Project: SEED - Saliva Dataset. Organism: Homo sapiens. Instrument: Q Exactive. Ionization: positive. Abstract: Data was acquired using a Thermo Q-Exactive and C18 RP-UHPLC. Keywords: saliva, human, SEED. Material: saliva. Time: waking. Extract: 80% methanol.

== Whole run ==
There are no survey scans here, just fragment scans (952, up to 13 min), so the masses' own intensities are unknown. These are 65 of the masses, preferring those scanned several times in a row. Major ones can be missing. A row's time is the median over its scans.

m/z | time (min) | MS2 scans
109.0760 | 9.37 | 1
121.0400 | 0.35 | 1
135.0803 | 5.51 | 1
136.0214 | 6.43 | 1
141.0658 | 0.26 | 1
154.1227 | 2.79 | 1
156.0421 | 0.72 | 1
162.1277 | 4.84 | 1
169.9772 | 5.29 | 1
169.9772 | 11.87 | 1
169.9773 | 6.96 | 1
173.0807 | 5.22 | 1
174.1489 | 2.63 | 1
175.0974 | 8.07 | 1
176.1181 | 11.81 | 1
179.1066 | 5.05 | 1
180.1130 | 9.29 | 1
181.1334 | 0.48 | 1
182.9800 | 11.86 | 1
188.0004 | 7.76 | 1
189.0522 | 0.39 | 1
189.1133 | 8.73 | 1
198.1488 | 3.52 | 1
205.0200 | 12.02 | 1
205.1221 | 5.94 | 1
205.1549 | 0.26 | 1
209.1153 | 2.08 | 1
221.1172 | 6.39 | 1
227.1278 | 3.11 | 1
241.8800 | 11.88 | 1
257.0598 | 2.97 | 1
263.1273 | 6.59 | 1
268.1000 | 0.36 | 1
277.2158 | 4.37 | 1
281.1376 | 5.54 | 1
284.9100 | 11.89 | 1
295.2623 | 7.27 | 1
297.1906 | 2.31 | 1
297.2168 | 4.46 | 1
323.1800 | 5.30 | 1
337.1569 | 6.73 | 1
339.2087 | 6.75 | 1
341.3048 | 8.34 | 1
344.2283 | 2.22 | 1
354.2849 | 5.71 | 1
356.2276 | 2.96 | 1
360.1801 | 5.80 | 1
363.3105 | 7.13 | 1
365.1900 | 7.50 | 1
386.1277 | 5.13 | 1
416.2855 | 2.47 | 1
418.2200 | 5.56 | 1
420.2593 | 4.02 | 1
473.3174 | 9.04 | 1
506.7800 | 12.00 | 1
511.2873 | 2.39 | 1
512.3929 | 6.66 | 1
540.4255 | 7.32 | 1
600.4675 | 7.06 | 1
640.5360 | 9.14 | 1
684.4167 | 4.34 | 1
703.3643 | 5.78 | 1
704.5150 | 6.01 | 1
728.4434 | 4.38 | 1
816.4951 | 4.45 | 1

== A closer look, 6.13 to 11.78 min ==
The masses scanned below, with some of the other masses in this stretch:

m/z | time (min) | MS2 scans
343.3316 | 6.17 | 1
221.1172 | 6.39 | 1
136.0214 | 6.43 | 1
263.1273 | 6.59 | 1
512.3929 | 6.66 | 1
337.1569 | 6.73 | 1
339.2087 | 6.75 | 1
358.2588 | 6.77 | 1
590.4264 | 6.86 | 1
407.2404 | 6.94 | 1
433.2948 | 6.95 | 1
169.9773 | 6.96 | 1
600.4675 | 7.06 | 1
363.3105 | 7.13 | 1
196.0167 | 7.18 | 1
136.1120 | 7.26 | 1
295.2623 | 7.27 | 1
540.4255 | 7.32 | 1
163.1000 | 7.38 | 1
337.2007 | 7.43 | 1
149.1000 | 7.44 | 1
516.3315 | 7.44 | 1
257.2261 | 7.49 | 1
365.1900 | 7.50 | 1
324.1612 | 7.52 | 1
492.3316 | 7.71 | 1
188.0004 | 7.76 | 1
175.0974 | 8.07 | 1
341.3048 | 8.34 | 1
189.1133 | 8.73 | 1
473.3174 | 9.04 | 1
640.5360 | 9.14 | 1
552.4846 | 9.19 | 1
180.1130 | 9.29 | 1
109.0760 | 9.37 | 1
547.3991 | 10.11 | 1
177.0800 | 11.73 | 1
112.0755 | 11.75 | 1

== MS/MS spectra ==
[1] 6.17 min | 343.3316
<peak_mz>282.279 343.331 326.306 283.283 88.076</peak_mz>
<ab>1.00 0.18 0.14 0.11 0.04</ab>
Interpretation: Ion C20H43N2O2+, likely [M+H]+ of C20H42N2O2; structure open. (p = 0.99).
Annotated peaks: 343.331: precursor | 326.306: C20H40NO2+ loss of NH3 | 282.279: C18H36NO+ loss of C2H7NO

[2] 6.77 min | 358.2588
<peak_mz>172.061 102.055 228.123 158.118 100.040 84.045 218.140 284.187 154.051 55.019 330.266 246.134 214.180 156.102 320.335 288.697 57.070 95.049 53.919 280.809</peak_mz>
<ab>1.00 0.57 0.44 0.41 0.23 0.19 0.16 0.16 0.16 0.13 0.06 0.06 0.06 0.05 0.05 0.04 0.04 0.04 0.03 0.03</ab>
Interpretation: Ion C19H36NO5+, likely [M+H]+ of C19H35NO5; structure open. (p = 0.91). Class: Carboxylic acids and derivatives.
Annotated peaks: 284.187: C15H26NO4+ loss of C4H10O | 246.134: C11H20NO5+ | 228.123: C11H18NO4+ | 214.180: C12H24NO2+ | 172.061: C7H10NO4+ | 158.118: C8H16NO2+ | 156.102: C8H14NO2+ | 102.055: C4H8NO2+ | 100.040: C4H6NO2+ | 84.045: C4H6NO+ | 55.019: C3H3O+

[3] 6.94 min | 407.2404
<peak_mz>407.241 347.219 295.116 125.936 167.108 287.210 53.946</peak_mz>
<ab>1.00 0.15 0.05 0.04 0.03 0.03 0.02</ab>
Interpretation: Tentative composition C21H36NaO6+. (p = 0.86).
Annotated peaks: 407.241: precursor | 347.219: C19H32NaO4+ loss of C2H4O2 | 295.116: C13H20NaO6+

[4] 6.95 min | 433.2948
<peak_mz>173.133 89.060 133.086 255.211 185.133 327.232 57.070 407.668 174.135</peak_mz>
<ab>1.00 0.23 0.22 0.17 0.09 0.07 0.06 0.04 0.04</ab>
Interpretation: Tentatively CC(C)c1ccc2c(c1)CCC1C(C)(C(=O)OCCOCCOCCO)CCCC21C (C26H40O5, [M+H]+). (p = 0.67). Class: Prenol lipids.
Candidates for C26H40O5 [M+H]+, with the chance of each: CC(C)c1ccc2c(c1)CCC1C(C)(C(=O)OCCOCCOCCO)CCCC21C (0.67) | none of these (0.33)
Annotated peaks: 327.232: C22H31O2+ | 255.211: C19H27+ | 185.133: C14H17+ | 173.133: C13H17+ | 57.070: C4H9+

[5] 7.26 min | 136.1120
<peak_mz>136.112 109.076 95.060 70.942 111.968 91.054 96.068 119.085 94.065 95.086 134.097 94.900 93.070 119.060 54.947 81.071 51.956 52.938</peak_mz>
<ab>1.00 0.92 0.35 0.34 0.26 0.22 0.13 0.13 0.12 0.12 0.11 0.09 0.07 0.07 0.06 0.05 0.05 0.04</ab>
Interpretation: Tentative composition C9H14N+. This spectrum alone may not be enough to confirm it.

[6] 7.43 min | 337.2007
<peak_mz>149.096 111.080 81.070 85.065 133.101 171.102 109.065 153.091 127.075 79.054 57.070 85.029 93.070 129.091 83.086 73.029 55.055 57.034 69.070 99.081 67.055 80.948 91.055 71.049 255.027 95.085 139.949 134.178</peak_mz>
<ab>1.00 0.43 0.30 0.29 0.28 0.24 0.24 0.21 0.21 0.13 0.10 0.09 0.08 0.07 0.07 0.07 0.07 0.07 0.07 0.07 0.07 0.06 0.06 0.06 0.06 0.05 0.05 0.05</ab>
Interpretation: Ion C19H29O5+, likely [M+H]+ of C19H28O5; structure open. (p = 0.91).
Annotated peaks: 171.102: C9H15O3+ | 153.091: C9H13O2+ | 149.096: C10H13O+ | 133.101: C10H13+ | 129.091: C7H13O2+ | 127.075: C7H11O2+ | 111.080: C7H11O+ | 109.065: C7H9O+ | 99.081: C6H11O+ | 95.085: C7H11+ | 93.070: C7H9+ | 91.055: C7H7+ | 85.065: C5H9O+ | 85.029: C4H5O2+ | 83.086: C6H11+ | 81.070: C6H9+ | 79.054: C6H7+ | 73.029: C3H5O2+ | 71.049: C4H7O+ | 69.070: C5H9+ | 67.055: C5H7+ | 57.070: C4H9+ | 57.034: C3H5O+ | 55.055: C4H7+

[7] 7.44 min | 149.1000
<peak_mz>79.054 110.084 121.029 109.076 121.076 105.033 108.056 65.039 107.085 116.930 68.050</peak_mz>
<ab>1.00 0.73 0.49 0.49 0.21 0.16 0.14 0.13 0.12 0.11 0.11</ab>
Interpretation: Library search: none. Formula: undetermined.

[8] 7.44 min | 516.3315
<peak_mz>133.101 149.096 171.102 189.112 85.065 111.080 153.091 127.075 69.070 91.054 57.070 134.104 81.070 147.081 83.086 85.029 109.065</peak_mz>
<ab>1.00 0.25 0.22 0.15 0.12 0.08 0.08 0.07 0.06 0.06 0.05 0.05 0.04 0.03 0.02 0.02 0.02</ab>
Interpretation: Ion C30H46NO6+, likely [M+NH4]+ of C30H42O6; structure open. (p = 0.75).
Annotated peaks: 189.112: C9H17O4+ | 171.102: C9H15O3+ | 153.091: C9H13O2+ | 149.096: C10H13O+ | 133.101: C10H13+ | 127.075: C7H11O2+ | 111.080: C7H11O+ | 91.054: C7H7+ | 85.065: C5H9O+ | 81.070: C6H9+ | 69.070: C5H9+ | 57.070: C4H9+

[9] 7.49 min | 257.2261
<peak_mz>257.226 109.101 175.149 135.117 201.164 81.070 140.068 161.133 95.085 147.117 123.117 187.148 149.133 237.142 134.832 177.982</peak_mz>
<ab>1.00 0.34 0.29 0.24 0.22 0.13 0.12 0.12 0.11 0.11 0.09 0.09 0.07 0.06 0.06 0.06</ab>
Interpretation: Tentative composition C19H29+. This spectrum alone may not be enough to confirm it. (p = 0.79).
Annotated peaks: 257.226: precursor | 201.164: C15H21+ loss of C4H8 | 187.148: C14H19+ loss of C5H10 | 175.149: C13H19+ loss of C6H10 | 161.133: C12H17+ loss of C7H12 | 149.133: C11H17+ | 147.117: C11H15+ | 135.117: C10H15+ | 123.117: C9H15+ | 109.101: C8H13+ | 95.085: C7H11+ | 81.070: C6H9+

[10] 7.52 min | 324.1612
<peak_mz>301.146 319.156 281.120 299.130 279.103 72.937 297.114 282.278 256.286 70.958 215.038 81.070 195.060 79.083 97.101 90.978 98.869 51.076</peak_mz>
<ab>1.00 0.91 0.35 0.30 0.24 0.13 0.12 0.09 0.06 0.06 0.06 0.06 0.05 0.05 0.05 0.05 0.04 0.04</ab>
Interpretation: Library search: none. Formula: undetermined. Losses from the precursor: C2H7N to 279.103. By mass alone: 97.101 C7H13+, 81.070 C6H9+.

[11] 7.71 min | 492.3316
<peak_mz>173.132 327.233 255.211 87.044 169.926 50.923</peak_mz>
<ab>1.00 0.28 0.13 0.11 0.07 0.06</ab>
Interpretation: Ion C28H46NO6+, likely [M+NH4]+ of C28H42O6; structure open. (p = 0.96). Class: Prenol lipids.
Candidates for C28H42O6 [M+NH4]+, with the chance of each: CC(=O)OCCOCCOCCOC(=O)C1(C)CCCC2(C)c3ccc(C(C)C)cc3CCC12 (in silico) (0.21) | none of these (0.79)
Annotated peaks: 327.233: C22H31O2+ | 255.211: C19H27+ | 173.132: C13H17+ | 87.044: C4H7O2+

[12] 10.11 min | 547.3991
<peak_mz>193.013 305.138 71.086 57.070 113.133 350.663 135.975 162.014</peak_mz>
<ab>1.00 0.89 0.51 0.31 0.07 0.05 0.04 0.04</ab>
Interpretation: Ion formula C33H55O6+; adduct and structure open. (p = 1.00). Class: Benzene and substituted derivatives.
Annotated peaks: 305.138: C17H21O5+ | 193.013: C9H5O5+ | 113.133: C8H17+ | 71.086: C5H11+ | 57.070: C4H9+

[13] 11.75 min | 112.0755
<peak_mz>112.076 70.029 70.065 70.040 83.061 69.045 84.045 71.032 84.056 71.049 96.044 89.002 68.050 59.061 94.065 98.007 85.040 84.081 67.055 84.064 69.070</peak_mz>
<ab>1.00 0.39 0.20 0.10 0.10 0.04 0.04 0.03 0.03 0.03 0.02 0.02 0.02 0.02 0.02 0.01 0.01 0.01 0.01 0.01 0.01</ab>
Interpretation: Ion C6H10NO+, likely [M+H]+ of C6H9NO; structure open. (p = 0.96).
Candidates for C6H9NO [M+H]+, with the chance of each: N-Vinyl-2-pyrrolidone, C=CN1CCCC1=O (0.08) | 2-methyl-3,5-dihydro-2H-pyridin-4-one, CC1CC(=O)CC=N1 (0.05) | Cc1nc(C)c(C)o1 (0.04) | 4-[(E)-prop-1-enyl]azetidin-2-one, CC=CC1CC(=O)N1 (0.03) | none of these (0.80)
Annotated peaks: 112.076: precursor | 96.044: C5H6NO+ loss of CH4 | 84.045: C4H6NO+ loss of C2H4 | 71.049: C4H7O+ loss of C2H3N | 70.065: C4H8N+ loss of C2H2O | 70.029: C3H4NO+ loss of C3H6 | 68.050: C4H6N+ loss of C2H4O

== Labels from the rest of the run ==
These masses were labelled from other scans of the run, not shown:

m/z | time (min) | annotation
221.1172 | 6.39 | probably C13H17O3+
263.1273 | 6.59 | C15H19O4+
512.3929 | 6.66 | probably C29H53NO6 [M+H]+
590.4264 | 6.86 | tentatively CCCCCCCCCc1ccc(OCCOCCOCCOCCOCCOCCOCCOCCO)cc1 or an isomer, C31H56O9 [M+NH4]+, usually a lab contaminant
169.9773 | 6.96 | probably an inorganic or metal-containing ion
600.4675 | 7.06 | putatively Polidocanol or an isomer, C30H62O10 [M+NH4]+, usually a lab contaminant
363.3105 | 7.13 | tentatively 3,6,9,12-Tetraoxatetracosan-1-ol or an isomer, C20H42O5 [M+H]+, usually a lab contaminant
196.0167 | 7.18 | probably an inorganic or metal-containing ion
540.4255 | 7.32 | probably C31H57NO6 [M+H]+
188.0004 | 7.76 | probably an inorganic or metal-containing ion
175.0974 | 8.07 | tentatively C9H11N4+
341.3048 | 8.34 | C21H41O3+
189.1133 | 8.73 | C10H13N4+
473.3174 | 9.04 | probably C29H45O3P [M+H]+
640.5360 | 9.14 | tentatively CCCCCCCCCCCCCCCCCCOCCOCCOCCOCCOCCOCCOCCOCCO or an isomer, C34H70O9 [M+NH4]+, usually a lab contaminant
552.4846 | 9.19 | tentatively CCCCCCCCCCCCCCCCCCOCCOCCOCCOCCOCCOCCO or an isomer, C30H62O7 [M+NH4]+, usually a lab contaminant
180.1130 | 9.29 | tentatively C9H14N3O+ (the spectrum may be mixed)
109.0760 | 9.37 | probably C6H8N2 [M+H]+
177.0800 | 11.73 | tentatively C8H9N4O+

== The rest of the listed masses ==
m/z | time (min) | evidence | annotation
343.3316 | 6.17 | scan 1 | probably C20H42N2O2 [M+H]+
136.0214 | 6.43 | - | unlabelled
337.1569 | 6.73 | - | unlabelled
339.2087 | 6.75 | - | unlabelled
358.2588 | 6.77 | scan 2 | probably C19H35NO5 [M+H]+
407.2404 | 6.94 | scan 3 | tentatively C21H36NaO6+
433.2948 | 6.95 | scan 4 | tentatively CC(C)c1ccc2c(c1)CCC1C(C)(C(=O)OCCOCCOCCO)CCCC21C, C26H40O5 [M+H]+, usually a lab contaminant
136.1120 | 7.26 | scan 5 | tentatively C9H14N+
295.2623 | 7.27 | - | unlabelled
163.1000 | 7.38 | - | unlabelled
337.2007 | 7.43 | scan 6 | probably C19H28O5 [M+H]+
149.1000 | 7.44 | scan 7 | unlabelled
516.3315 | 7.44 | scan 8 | probably C30H42O6 [M+NH4]+
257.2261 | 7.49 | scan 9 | tentatively C19H29+
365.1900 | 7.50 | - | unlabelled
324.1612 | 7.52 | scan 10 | unlabelled
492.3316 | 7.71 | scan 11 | probably C28H42O6 [M+NH4]+
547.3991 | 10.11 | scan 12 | C33H55O6+
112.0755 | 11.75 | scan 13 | probably C6H9NO [M+H]+